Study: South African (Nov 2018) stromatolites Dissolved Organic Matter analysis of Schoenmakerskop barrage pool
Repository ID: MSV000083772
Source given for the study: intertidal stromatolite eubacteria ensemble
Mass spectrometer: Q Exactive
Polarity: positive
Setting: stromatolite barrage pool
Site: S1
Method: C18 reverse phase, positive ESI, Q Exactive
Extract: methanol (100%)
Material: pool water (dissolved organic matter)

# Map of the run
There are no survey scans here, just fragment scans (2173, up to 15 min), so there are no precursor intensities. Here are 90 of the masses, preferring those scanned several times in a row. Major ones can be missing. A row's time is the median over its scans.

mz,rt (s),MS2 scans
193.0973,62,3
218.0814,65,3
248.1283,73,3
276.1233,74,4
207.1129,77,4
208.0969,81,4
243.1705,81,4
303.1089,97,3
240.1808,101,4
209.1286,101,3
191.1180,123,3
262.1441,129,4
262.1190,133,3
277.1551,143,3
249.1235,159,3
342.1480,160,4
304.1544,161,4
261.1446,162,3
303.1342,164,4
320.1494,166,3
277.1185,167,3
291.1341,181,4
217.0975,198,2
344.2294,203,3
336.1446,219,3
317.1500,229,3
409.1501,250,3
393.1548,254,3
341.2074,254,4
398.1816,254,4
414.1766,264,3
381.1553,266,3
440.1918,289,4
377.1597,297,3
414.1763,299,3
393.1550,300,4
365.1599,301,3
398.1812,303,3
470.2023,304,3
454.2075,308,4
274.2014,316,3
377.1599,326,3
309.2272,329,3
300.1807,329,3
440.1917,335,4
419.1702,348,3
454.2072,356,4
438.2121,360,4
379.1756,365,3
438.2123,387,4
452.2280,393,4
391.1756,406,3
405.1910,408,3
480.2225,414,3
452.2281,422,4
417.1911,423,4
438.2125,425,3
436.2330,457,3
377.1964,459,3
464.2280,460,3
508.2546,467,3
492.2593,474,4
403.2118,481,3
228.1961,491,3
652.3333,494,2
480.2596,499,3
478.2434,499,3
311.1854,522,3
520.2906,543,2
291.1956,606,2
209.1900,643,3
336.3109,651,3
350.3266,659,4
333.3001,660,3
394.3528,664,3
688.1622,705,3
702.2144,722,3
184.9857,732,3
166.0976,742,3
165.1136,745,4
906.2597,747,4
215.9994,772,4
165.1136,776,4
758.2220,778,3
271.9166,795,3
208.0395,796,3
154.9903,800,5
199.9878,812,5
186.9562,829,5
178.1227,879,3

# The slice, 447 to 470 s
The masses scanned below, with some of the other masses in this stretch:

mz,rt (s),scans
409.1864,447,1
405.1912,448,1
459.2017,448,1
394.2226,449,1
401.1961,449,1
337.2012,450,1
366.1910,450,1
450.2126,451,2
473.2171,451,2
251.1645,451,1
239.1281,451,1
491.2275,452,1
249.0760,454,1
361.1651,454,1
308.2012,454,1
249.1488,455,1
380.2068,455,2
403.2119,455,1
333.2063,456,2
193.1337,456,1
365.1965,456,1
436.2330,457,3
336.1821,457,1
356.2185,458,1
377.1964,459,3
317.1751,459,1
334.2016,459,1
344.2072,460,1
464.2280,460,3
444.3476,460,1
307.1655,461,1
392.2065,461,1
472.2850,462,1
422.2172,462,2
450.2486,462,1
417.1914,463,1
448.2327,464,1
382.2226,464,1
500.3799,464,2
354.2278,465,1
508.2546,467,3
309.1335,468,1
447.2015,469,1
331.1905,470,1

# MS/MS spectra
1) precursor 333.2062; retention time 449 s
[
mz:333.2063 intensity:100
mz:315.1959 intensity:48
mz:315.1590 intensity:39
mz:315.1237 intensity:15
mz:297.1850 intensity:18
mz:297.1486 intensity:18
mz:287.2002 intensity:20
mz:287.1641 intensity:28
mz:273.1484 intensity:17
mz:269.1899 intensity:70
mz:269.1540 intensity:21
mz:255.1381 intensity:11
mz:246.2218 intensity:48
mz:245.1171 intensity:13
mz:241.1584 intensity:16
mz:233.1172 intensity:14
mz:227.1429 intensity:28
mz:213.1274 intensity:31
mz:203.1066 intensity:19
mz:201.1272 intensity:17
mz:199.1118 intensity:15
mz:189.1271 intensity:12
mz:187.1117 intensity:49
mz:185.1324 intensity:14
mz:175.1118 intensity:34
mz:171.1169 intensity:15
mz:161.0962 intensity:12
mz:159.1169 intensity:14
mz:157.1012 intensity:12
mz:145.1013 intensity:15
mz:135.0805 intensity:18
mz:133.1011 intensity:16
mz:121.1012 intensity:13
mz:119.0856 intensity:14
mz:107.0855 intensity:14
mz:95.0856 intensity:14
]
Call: Ion C20H29O4+, likely [M+H]+ of C20H28O4; structure open.
Peak assignments:
- 95.0856 = C7H11+
- 107.0855 = C8H11+
- 119.0856 = C9H11+
- 121.1012 = C9H13+
- 133.1011 = C10H13+
- 135.0805 = C9H11O+
- 145.1013 = C11H13+
- 157.1012 = C12H13+
- 159.1169 = C12H15+
- 161.0962 = C11H13O+
- 171.1169 = C13H15+
- 175.1118 = C12H15O+
- 185.1324 = C14H17+
- 187.1117 = C13H15O+
- 189.1271 = C13H17O+
- 199.1118 = C14H15O+
- 201.1272 = C14H17O+
- 203.1066 = C13H15O2+
- 213.1274 = C15H17O+
- 227.1429 = C16H19O+
- 233.1172 = C14H17O3+
- 241.1584 = C17H21O+ loss of C3H8O3
- 245.1171 = C15H17O3+ loss of C5H12O
- 255.1381 = C17H19O2+
- 269.1540 = C18H21O2+
- 269.1899 = C19H25O+ loss of CH2O2 + H2O
- 273.1484 = C17H21O3+ loss of C3H8O
- 287.1641 = C18H23O3+ loss of C2H6O
- 287.2002 = C19H27O2+ loss of CH2O2
- 297.1850 = C20H25O2+ loss of 2 H2O
- 315.1959 = C20H27O3+ loss of H2O
- 333.2063 = C20H29O4+ precursor

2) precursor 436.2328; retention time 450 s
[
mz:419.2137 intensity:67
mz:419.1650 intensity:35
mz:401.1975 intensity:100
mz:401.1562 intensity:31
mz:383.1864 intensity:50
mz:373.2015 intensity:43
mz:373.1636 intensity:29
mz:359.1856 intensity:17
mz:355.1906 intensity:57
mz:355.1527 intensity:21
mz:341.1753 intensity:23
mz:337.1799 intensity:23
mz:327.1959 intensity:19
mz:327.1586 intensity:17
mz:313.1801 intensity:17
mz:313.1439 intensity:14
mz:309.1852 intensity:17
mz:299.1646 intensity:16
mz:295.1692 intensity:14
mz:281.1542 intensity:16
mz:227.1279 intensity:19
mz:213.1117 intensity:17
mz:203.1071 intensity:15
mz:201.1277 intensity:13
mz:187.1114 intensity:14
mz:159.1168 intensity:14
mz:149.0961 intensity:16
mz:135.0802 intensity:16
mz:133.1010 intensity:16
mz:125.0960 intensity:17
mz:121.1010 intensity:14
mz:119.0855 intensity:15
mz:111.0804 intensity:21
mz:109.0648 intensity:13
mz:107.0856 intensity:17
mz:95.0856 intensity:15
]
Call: Ion C23H34NO7+, likely [M+NH4]+ of C23H30O7; structure open.
Peak assignments:
- 95.0856 = C7H11+
- 107.0856 = C8H11+
- 109.0648 = C7H9O+
- 111.0804 = C7H11O+
- 119.0855 = C9H11+
- 121.1010 = C9H13+
- 125.0960 = C8H13O+
- 133.1010 = C10H13+
- 135.0802 = C9H11O+
- 149.0961 = C10H13O+
- 159.1168 = C12H15+
- 187.1114 = C13H15O+
- 201.1277 = C14H17O+
- 203.1071 = C13H15O2+
- 213.1117 = C11H17O4+
- 227.1279 = C12H19O4+
- 295.1692 = C20H23O2+
- 299.1646 = C19H23O3+
- 309.1852 = C21H25O2+
- 313.1801 = C20H25O3+
- 327.1586 = C20H23O4+
- 327.1959 = C21H27O3+
- 337.1799 = C22H25O3+
- 341.1753 = C21H25O4+
- 355.1906 = C22H27O4+
- 359.1856 = C21H27O5+ loss of C2H7NO2
- 373.1636 = C21H25O6+
- 373.2015 = C22H29O5+ loss of CH5NO2
- 383.1864 = C23H27O5+ loss of 2 H2O + NH3

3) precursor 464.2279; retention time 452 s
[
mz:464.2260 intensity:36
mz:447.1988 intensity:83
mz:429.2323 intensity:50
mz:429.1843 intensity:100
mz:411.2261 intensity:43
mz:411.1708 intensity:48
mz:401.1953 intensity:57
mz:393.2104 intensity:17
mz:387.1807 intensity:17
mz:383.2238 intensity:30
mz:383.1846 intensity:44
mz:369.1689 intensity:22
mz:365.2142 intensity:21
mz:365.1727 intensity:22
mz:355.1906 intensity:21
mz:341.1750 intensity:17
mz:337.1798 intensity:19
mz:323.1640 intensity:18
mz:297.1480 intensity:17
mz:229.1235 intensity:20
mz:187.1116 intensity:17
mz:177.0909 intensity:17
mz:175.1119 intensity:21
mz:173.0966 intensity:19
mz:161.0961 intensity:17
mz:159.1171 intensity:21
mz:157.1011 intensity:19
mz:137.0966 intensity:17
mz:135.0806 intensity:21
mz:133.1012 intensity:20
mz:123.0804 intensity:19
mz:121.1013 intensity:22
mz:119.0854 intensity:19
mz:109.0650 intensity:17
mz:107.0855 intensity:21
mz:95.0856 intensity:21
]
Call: Best ion formula, uncertain: C24H34NO8+.
Peak assignments:
- 95.0856 = C7H11+
- 107.0855 = C8H11+
- 109.0650 = C7H9O+
- 119.0854 = C9H11+
- 121.1013 = C9H13+
- 123.0804 = C8H11O+
- 133.1012 = C10H13+
- 135.0806 = C9H11O+
- 137.0966 = C9H13O+
- 157.1011 = C12H13+
- 159.1171 = C12H15+
- 161.0961 = C11H13O+
- 173.0966 = C12H13O+
- 175.1119 = C12H15O+
- 177.0909 = C11H13O2+
- 187.1116 = C13H15O+
- 297.1480 = C19H21O3+
- 323.1640 = C21H23O3+
- 337.1798 = C22H25O3+
- 341.1750 = C21H25O4+
- 355.1906 = C22H27O4+
- 369.1689 = C22H25O5+
- 383.1846 = C23H27O5+
- 387.1807 = C22H27O6+ loss of C2H7NO2
- 401.1953 = C23H29O6+ loss of CH5NO2
- 411.2261 = C21H33NO7+•
- 464.2260 = C24H34NO8+ precursor

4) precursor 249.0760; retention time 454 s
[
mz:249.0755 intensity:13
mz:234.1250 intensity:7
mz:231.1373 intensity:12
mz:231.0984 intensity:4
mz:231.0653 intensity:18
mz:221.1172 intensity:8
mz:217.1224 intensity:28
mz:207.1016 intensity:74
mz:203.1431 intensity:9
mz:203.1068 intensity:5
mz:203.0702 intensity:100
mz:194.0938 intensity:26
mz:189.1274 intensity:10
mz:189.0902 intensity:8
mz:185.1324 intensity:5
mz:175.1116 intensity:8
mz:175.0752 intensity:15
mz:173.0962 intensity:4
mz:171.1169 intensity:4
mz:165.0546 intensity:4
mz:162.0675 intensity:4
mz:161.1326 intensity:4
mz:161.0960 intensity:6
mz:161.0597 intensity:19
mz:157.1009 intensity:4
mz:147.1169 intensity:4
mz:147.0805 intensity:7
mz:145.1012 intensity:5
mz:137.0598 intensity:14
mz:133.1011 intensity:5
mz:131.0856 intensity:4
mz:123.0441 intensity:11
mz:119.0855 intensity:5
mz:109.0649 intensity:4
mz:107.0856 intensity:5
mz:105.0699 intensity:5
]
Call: Ion formula C13H13O5+; adduct and structure open.
Peak assignments:
- 105.0699 = C8H9+
- 109.0649 = C7H9O+
- 119.0855 = C9H11+
- 123.0441 = C7H7O2+
- 131.0856 = C10H11+
- 133.1011 = C10H13+
- 137.0598 = C8H9O2+
- 147.0805 = C10H11O+
- 161.0597 = C10H9O2+ loss of C3H4O3
- 161.0960 = C11H13O+ loss of C2O4
- 165.0546 = C9H9O3+ loss of C4H4O2
- 175.0752 = C11H11O2+ loss of C2H2O3
- 203.0702 = C12H11O3+ loss of CH2O2
- 231.0653 = C13H11O4+ loss of H2O
- 249.0755 = C13H13O5+ precursor

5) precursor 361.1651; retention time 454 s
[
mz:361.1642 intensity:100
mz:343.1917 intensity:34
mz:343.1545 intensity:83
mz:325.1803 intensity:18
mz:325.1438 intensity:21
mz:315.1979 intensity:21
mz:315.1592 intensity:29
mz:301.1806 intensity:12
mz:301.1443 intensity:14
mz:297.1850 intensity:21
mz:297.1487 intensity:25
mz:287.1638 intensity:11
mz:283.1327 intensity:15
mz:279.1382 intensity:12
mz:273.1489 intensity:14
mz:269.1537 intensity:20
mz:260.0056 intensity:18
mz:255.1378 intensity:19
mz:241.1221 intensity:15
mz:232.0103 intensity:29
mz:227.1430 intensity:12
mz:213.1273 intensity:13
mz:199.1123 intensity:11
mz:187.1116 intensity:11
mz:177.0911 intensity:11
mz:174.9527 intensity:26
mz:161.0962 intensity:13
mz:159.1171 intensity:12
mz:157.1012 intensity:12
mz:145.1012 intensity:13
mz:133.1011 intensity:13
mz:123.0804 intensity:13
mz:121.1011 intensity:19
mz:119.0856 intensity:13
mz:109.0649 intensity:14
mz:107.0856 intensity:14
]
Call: Ion C20H25O6+, likely [M+H]+ of C20H24O6; structure open.
Peak assignments:
- 107.0856 = C8H11+
- 109.0649 = C7H9O+
- 119.0856 = C9H11+
- 121.1011 = C9H13+
- 123.0804 = C8H11O+
- 133.1011 = C10H13+
- 145.1012 = C11H13+
- 157.1012 = C12H13+
- 159.1171 = C12H15+
- 161.0962 = C11H13O+
- 177.0911 = C11H13O2+
- 187.1116 = C13H15O+
- 199.1123 = C14H15O+
- 213.1273 = C15H17O+
- 227.1430 = C16H19O+
- 241.1221 = C16H17O2+
- 255.1378 = C17H19O2+
- 269.1537 = C18H21O2+ loss of C2H4O4
- 273.1489 = C17H21O3+ loss of C3H4O3
- 279.1382 = C19H19O2+
- 283.1327 = C18H19O3+ loss of C2H6O3
- 287.1638 = C18H23O3+ loss of C2H2O3
- 297.1487 = C19H21O3+ loss of CH2O2 + H2O
- 301.1443 = C18H21O4+ loss of C2H4O2
- 315.1592 = C19H23O4+ loss of CH2O2
- 325.1438 = C20H21O4+ loss of 2 H2O
- 343.1545 = C20H23O5+ loss of H2O
- 361.1642 = C20H25O6+ precursor

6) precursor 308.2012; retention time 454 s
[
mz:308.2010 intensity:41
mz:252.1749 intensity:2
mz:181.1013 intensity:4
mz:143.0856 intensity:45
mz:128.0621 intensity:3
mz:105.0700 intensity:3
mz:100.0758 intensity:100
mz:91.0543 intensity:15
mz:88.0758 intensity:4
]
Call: Ion formula C21H26NO+; adduct and structure open.
Peak assignments:
- 91.0543 = C7H7+
- 100.0758 = C5H10NO+
- 143.0856 = C11H11+
- 181.1013 = C14H13+
- 308.2010 = C21H26NO+ precursor
Ranked candidates for C21H27NO2 [M+H-H2O]+:
- CCC(=O)N(C)CC(C)C(O)(Cc1ccccc1)c1ccccc1 (4%)
- 3-methyl-4-morpholin-4-yl-1,2-diphenylbutan-2-ol, CC(CN1CCOCC1)C(O)(Cc1ccccc1)c1ccccc1 (3%)
- Norpropoxyphene, CCC(=O)OC(Cc1ccccc1)(c1ccccc1)C(C)CNC (3%)
- not listed (90%)

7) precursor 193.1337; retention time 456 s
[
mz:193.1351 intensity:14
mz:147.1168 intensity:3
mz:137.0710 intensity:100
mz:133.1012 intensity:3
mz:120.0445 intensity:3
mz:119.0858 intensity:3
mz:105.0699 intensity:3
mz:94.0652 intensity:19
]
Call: Ion C11H17N2O+, likely [M+H]+ of C11H16N2O; structure open.
Peak assignments:
- 94.0652 = C6H8N+ loss of C5H9NO
- 137.0710 = C7H9N2O+ loss of C4H8
- 193.1351 = C11H17N2O+ precursor

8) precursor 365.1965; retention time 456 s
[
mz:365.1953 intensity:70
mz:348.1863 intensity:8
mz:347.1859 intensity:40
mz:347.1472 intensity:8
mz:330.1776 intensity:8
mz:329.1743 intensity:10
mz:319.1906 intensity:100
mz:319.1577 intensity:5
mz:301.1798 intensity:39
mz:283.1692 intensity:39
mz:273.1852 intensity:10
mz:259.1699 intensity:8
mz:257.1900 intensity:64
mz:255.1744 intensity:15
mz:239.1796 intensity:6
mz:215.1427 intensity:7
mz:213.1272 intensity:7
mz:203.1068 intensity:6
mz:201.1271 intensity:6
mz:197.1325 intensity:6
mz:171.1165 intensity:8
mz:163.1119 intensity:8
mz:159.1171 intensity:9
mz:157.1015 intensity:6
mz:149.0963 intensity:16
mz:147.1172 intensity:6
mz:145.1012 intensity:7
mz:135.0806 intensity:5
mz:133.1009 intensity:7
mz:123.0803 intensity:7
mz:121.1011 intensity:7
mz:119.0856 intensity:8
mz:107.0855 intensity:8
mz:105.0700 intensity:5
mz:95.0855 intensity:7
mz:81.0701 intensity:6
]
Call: Ion C20H29O6+, likely [M+H]+ of C20H28O6; structure open.
Peak assignments:
- 81.0701 = C6H9+
- 95.0855 = C7H11+
- 105.0700 = C8H9+
- 107.0855 = C8H11+
- 119.0856 = C9H11+
- 121.1011 = C9H13+
- 123.0803 = C8H11O+
- 133.1009 = C10H13+
- 135.0806 = C9H11O+
- 145.1012 = C11H13+
- 147.1172 = C11H15+
- 149.0963 = C10H13O+
- 157.1015 = C12H13+
- 159.1171 = C12H15+
- 163.1119 = C11H15O+
- 171.1165 = C13H15+
- 197.1325 = C15H17+
- 201.1271 = C14H17O+
- 203.1068 = C13H15O2+
- 213.1272 = C15H17O+
- 215.1427 = C15H19O+
- 239.1796 = C18H23+
- 255.1744 = C18H23O+
- 257.1900 = C18H25O+
- 259.1699 = C17H23O2+
- 273.1852 = C18H25O2+ loss of C2H4O4
- 283.1692 = C19H23O2+
- 301.1798 = C19H25O3+ loss of CH2O2 + H2O
- 319.1906 = C19H27O4+ loss of CH2O2
- 329.1743 = C20H25O4+ loss of 2 H2O
- 347.1859 = C20H27O5+ loss of H2O
- 365.1953 = C20H29O6+ precursor

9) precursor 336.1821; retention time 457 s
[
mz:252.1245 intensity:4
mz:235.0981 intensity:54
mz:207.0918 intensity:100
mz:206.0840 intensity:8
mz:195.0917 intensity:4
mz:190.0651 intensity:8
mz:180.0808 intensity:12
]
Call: [M+H]+ of C19H21N5O, probably N-[[4-[2-(2H-tetrazol-5-yl)phenyl]phenyl]methyl]pentanamide, CCCCC(=O)NCc1ccc(-c2ccccc2-c2nn[nH]n2)cc1. Likely class: Benzene and substituted derivatives.
Peak assignments:
- 180.0808 = C13H10N+
- 190.0651 = C14H8N+
- 195.0917 = C13H11N2+
- 207.0918 = C14H11N2+
- 235.0981 = C14H11N4+ (piece *Cc1ccc(-c2ccccc2-c2nn[nH]n2)cc1)
- 252.1245 = C14H14N5+ (piece *NCc1ccc(-c2ccccc2-c2nn[nH]n2)cc1)
Ranked candidates for C19H21N5O [M+H]+:
- N-[[4-[2-(2H-tetrazol-5-yl)phenyl]phenyl]methyl]pentanamide, CCCCC(=O)NCc1ccc(-c2ccccc2-c2nn[nH]n2)cc1 (74%)
- not listed (26%)

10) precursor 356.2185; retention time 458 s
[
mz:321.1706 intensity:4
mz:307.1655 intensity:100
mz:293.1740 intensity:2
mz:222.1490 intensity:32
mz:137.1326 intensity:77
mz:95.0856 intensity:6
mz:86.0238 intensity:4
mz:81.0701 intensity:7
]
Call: Ranked ion formulas (unconfirmed): C17H30N3O5+, score 0.86. If right, neutral C17H29N3O5, [M+H]+. Assuming C17H30N3O5+: peaks explained: 307.1655 C16H23N2O4+, 222.1490 C13H20NO2+, 137.1326 C10H17+, 95.0856 C7H11+, 86.0238 C3H4NO2+, 81.0701 C6H9+.

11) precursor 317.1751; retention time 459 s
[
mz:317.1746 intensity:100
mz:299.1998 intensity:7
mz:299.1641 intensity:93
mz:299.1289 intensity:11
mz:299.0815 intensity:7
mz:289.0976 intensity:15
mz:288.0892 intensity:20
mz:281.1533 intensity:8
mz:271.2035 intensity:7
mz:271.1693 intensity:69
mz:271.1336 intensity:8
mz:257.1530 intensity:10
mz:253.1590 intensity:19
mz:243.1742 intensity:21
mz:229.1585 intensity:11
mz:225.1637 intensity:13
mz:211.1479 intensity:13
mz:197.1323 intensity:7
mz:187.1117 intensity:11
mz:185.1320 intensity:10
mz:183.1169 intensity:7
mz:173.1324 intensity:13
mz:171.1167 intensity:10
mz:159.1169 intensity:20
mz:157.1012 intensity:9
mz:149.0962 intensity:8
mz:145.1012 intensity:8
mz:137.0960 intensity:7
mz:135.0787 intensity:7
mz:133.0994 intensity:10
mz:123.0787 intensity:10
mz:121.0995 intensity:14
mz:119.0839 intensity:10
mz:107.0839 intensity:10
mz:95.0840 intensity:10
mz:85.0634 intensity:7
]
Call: Ion formula C19H25O4+; adduct and structure open.
Peak assignments:
- 137.0960 = C9H13O+
- 145.1012 = C11H13+
- 149.0962 = C10H13O+
- 157.1012 = C12H13+
- 159.1169 = C12H15+
- 171.1167 = C13H15+
- 173.1324 = C13H17+
- 183.1169 = C14H15+
- 185.1320 = C14H17+
- 187.1117 = C13H15O+
- 197.1323 = C15H17+
- 211.1479 = C16H19+
- 225.1637 = C17H21+ loss of C2H4O4
- 229.1585 = C16H21O+ loss of C3H4O3
- 243.1742 = C17H23O+ loss of C2H2O3
- 253.1590 = C18H21O+ loss of CH2O2 + H2O
- 257.1530 = C17H21O2+ loss of C2H4O2
- 271.1336 = C17H19O3+ loss of C2H6O
- 271.1693 = C18H23O2+ loss of CH2O2
- 281.1533 = C19H21O2+ loss of 2 H2O
- 299.1641 = C19H23O3+ loss of H2O
- 317.1746 = C19H25O4+ precursor

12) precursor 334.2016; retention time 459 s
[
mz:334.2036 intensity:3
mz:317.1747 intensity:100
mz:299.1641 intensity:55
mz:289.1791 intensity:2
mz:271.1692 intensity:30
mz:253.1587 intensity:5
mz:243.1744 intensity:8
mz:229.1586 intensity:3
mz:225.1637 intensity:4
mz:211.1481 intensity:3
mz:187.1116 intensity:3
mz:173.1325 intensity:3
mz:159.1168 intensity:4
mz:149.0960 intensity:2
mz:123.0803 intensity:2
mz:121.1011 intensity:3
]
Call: Level 3: related to the [M+NH4]+ ion of a known compound, CC1=CC(=O)CC2C1CCC(C)C21COC(c2ccoc2)C1=O, with +H2 (+2.0157 Da). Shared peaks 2, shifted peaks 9. That gives C19H24O4 ([M+NH4]+). Probably two more hydrogens (a reduced form); the site is not known. The scaffold is a hypothesis.
Peak assignments:
- 123.0803 = C8H11O+
- 187.1116 = C13H15O+
- 229.1586 = C16H21O+
- 243.1744 = C17H23O+ loss of C2H5NO3
- 253.1587 = C18H21O+
- 271.1692 = C18H23O2+ loss of CH5NO2
- 289.1791 = C18H25O3+ loss of CH3NO
- 299.1641 = C19H23O3+ loss of H2O + NH3
- 317.1747 = C19H25O4+ loss of NH3
- 334.2036 = C19H28NO4+ precursor

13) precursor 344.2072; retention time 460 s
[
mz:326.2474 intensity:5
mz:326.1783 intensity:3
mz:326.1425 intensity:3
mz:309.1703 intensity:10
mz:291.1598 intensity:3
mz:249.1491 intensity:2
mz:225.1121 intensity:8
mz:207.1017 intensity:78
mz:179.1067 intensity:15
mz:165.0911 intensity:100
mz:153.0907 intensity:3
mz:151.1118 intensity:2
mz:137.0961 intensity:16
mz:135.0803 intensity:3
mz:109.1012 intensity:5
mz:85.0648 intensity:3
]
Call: Tentatively CC(=O)OC1C=C(CO)C(=O)C(OC(=O)CC(C)C)C1C(C)C or a related isomer (C17H26O6, [M+NH4]+). Likely class: Prenol lipids.
Peak assignments:
- 109.1012 = C8H13+
- 137.0961 = C9H13O+
- 165.0911 = C10H13O2+
- 179.1067 = C11H15O2+
- 225.1121 = C12H17O4+
- 309.1703 = C17H25O5+ loss of H2O + NH3
Ranked candidates for C17H26O6 [M+NH4]+:
- CC(=O)OC1C=C(CO)C(=O)C(OC(=O)CC(C)C)C1C(C)C (15%)
- CCC(C)C(=O)OC1C=C(CO)C(=O)C(OC(C)=O)C1C(C)C (6%)
- not listed (79%)

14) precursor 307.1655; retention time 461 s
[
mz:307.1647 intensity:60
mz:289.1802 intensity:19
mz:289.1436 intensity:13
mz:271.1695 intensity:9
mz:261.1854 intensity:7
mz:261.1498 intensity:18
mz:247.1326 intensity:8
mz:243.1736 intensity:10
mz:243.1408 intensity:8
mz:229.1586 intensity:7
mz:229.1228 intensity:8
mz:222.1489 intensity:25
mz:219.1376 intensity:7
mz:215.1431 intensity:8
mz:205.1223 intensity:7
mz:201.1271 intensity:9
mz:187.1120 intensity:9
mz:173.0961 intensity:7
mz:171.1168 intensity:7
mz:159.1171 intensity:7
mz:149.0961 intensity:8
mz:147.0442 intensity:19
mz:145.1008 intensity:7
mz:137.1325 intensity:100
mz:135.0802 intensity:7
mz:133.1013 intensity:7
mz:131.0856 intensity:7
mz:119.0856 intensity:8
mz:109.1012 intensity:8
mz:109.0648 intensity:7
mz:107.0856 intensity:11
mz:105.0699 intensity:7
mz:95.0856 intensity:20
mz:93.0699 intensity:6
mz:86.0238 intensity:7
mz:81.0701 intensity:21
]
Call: Best ion formula, uncertain: C16H23N2O4+. The call may need more than this one scan.
Peak assignments:
- 81.0701 = C6H9+
- 86.0238 = C3H4NO2+
- 93.0699 = C7H9+
- 95.0856 = C7H11+
- 105.0699 = C8H9+
- 107.0856 = C8H11+
- 109.0648 = C7H9O+
- 109.1012 = C8H13+
- 119.0856 = C9H11+
- 131.0856 = C10H11+
- 133.1013 = C10H13+
- 135.0802 = C9H11O+
- 137.1325 = C10H17+
- 145.1008 = C11H13+
- 147.0442 = C9H7O2+
- 149.0961 = C10H13O+
- 159.1171 = C12H15+
- 171.1168 = C13H15+
- 173.0961 = C12H13O+
- 187.1120 = C13H15O+
- 201.1271 = C14H17O+
- 205.1223 = C13H17O2+
- 215.1431 = C15H19O+ loss of CH4N2O3
- 219.1376 = C14H19O2+ loss of C2H4N2O2
- 222.1489 = C13H20NO2+ loss of C3H3NO2
- 229.1228 = C15H17O2+ loss of CH6N2O2
- 247.1326 = C15H19O3+ loss of CH4N2O
- 307.1647 = C16H23N2O4+ precursor

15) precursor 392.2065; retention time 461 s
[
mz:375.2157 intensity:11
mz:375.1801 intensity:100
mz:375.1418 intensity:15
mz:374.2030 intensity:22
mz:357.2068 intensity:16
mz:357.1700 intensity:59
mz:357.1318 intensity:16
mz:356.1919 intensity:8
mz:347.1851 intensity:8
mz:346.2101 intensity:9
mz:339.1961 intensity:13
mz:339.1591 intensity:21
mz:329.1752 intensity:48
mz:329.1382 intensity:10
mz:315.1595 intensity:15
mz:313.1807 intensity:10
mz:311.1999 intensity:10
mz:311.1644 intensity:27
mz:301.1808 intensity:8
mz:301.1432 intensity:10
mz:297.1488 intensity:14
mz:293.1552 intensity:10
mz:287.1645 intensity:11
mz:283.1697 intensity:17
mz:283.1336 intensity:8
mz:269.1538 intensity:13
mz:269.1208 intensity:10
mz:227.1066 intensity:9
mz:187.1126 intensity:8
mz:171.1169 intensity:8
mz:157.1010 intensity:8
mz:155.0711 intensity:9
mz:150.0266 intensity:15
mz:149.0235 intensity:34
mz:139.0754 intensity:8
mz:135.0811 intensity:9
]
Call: Ion C21H30NO6+, likely [M+NH4]+ of C21H26O6; structure open.
Peak assignments:
- 135.0811 = C9H11O+
- 139.0754 = C8H11O2+
- 149.0235 = C8H5O3+
- 155.0711 = C8H11O3+
- 157.1010 = C12H13+
- 171.1169 = C13H15+
- 187.1126 = C13H15O+
- 227.1066 = C15H15O2+
- 269.1538 = C18H21O2+
- 283.1336 = C18H19O3+
- 283.1697 = C19H23O2+
- 287.1645 = C18H23O3+
- 297.1488 = C19H21O3+
- 301.1432 = C18H21O4+ loss of C3H9NO2
- 311.1644 = C20H23O3+
- 313.1807 = C20H25O3+ loss of CH5NO3
- 315.1595 = C19H23O4+ loss of C2H7NO2
- 329.1382 = C19H21O5+
- 329.1752 = C20H25O4+ loss of CH5NO2
- 339.1591 = C21H23O4+ loss of 2 H2O + NH3
- 347.1851 = C20H27O5+ loss of CH3NO
- 357.1700 = C21H25O5+ loss of H2O + NH3
- 375.1801 = C21H27O6+ loss of NH3

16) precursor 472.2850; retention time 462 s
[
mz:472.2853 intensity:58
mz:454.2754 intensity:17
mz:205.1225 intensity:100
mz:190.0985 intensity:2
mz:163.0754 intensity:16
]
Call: Ion formula C31H38NO3+; adduct and structure open.
Peak assignments:
- 163.0754 = C10H11O2+
- 205.1225 = C13H17O2+
- 472.2853 = C31H38NO3+ precursor

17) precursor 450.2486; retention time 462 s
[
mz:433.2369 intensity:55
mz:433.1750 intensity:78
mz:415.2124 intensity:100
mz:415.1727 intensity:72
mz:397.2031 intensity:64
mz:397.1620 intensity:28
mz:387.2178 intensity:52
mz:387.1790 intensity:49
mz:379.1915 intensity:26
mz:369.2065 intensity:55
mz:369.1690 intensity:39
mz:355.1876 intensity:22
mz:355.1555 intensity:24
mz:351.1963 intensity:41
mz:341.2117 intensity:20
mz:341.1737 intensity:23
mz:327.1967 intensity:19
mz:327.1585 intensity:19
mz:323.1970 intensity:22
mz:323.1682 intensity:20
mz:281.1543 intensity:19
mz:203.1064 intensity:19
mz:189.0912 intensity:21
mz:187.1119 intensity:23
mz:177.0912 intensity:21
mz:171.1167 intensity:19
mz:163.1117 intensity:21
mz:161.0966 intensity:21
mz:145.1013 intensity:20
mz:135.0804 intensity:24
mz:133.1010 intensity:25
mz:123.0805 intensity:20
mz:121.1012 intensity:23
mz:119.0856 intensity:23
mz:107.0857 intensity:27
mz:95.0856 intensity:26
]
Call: Ion C24H36NO7+, likely [M+NH4]+ of C24H32O7; structure open.
Peak assignments:
- 95.0856 = C7H11+
- 107.0857 = C8H11+
- 119.0856 = C9H11+
- 121.1012 = C9H13+
- 123.0805 = C8H11O+
- 133.1010 = C10H13+
- 135.0804 = C9H11O+
- 145.1013 = C11H13+
- 161.0966 = C11H13O+
- 163.1117 = C11H15O+
- 171.1167 = C13H15+
- 177.0912 = C11H13O2+
- 187.1119 = C13H15O+
- 189.0912 = C12H13O2+
- 203.1064 = C13H15O2+
- 341.1737 = C21H25O4+
- 341.2117 = C22H29O3+
- 351.1963 = C23H27O3+
- 369.1690 = C22H25O5+
- 369.2065 = C23H29O4+
- 415.2124 = C24H31O6+ loss of H2O + NH3

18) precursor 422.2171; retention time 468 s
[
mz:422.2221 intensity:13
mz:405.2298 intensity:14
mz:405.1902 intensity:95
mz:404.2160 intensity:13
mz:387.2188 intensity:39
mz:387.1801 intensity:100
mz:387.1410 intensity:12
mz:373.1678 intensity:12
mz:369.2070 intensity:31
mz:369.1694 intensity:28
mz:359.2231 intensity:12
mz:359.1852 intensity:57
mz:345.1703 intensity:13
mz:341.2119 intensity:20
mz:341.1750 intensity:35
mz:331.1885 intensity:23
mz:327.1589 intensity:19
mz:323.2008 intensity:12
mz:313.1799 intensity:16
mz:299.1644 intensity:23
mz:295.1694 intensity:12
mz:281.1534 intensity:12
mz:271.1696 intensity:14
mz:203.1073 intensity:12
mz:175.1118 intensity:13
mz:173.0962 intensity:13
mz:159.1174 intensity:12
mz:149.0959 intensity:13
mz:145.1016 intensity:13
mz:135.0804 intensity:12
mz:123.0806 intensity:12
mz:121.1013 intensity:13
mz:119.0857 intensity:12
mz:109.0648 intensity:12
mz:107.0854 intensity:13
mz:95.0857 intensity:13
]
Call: Ion C22H32NO7+, likely [M+NH4]+ of C22H28O7; structure open.
Peak assignments:
- 95.0857 = C7H11+
- 107.0854 = C8H11+
- 109.0648 = C7H9O+
- 119.0857 = C9H11+
- 121.1013 = C9H13+
- 123.0806 = C8H11O+
- 135.0804 = C9H11O+
- 145.1016 = C11H13+
- 149.0959 = C10H13O+
- 159.1174 = C12H15+
- 173.0962 = C12H13O+
- 175.1118 = C12H15O+
- 203.1073 = C13H15O2+
- 271.1696 = C18H23O2+
- 281.1534 = C19H21O2+
- 295.1694 = C20H23O2+
- 299.1644 = C19H23O3+
- 313.1799 = C20H25O3+
- 327.1589 = C20H23O4+
- 341.1750 = C21H25O4+
- 345.1703 = C20H25O5+ loss of C2H7NO2
- 359.1852 = C21H27O5+ loss of CH5NO2
- 369.1694 = C22H25O5+ loss of 2 H2O + NH3
- 387.1801 = C22H27O6+ loss of H2O + NH3
- 405.1902 = C22H29O7+ loss of NH3
- 422.2221 = C22H32NO7+ precursor

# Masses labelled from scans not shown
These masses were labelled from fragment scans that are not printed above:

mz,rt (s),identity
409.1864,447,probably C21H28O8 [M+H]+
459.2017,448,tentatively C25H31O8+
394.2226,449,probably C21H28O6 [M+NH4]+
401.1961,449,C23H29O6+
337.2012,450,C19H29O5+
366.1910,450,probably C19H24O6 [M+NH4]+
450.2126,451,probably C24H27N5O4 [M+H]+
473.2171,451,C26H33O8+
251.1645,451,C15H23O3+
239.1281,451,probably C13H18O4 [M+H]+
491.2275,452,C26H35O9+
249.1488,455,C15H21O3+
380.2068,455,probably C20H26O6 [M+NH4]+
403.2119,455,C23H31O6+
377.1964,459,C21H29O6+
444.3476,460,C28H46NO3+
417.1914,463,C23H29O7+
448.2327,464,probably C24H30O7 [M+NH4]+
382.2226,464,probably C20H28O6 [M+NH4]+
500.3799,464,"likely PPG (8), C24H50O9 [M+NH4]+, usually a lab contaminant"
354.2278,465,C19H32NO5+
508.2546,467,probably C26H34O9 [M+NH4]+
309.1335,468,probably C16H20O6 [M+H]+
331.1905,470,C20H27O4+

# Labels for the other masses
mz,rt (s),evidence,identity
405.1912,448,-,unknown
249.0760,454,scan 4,C13H13O5+
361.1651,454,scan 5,probably C20H24O6 [M+H]+
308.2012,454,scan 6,C21H26NO+
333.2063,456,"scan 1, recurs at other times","probably C20H28O4 [M+H]+ (perhaps background, or a peak's tail)"
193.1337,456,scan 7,probably C11H16N2O [M+H]+
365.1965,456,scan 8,probably C20H28O6 [M+H]+
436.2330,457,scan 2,probably C23H30O7 [M+NH4]+
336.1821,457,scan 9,"likely N-[[4-[2-(2H-tetrazol-5-yl)phenyl]phenyl]methyl]pentanamide, C19H21N5O [M+H]+"
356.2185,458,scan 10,unknown
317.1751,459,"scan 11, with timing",probably [M+H]+ of the molecule that gives 334.2016 (C19H24O4)
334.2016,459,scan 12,probably C19H24O4 [M+NH4]+
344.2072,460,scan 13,"tentatively CC(=O)OC1C=C(CO)C(=O)C(OC(=O)CC(C)C)C1C(C)C or an isomer, C17H26O6 [M+NH4]+"
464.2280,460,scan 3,tentatively C24H34NO8+
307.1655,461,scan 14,tentatively C16H23N2O4+
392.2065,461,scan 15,probably C21H26O6 [M+NH4]+
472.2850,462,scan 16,C31H38NO3+
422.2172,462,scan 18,probably C22H28O7 [M+NH4]+
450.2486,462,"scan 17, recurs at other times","probably C24H32O7 [M+NH4]+ (perhaps background, or a peak's tail)"
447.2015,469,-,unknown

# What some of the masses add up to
- At 459 s, 2 masses probably come from one molecule, C19H24O4: 334.2016 [M+NH4]+ and 317.1751 [M+H]+.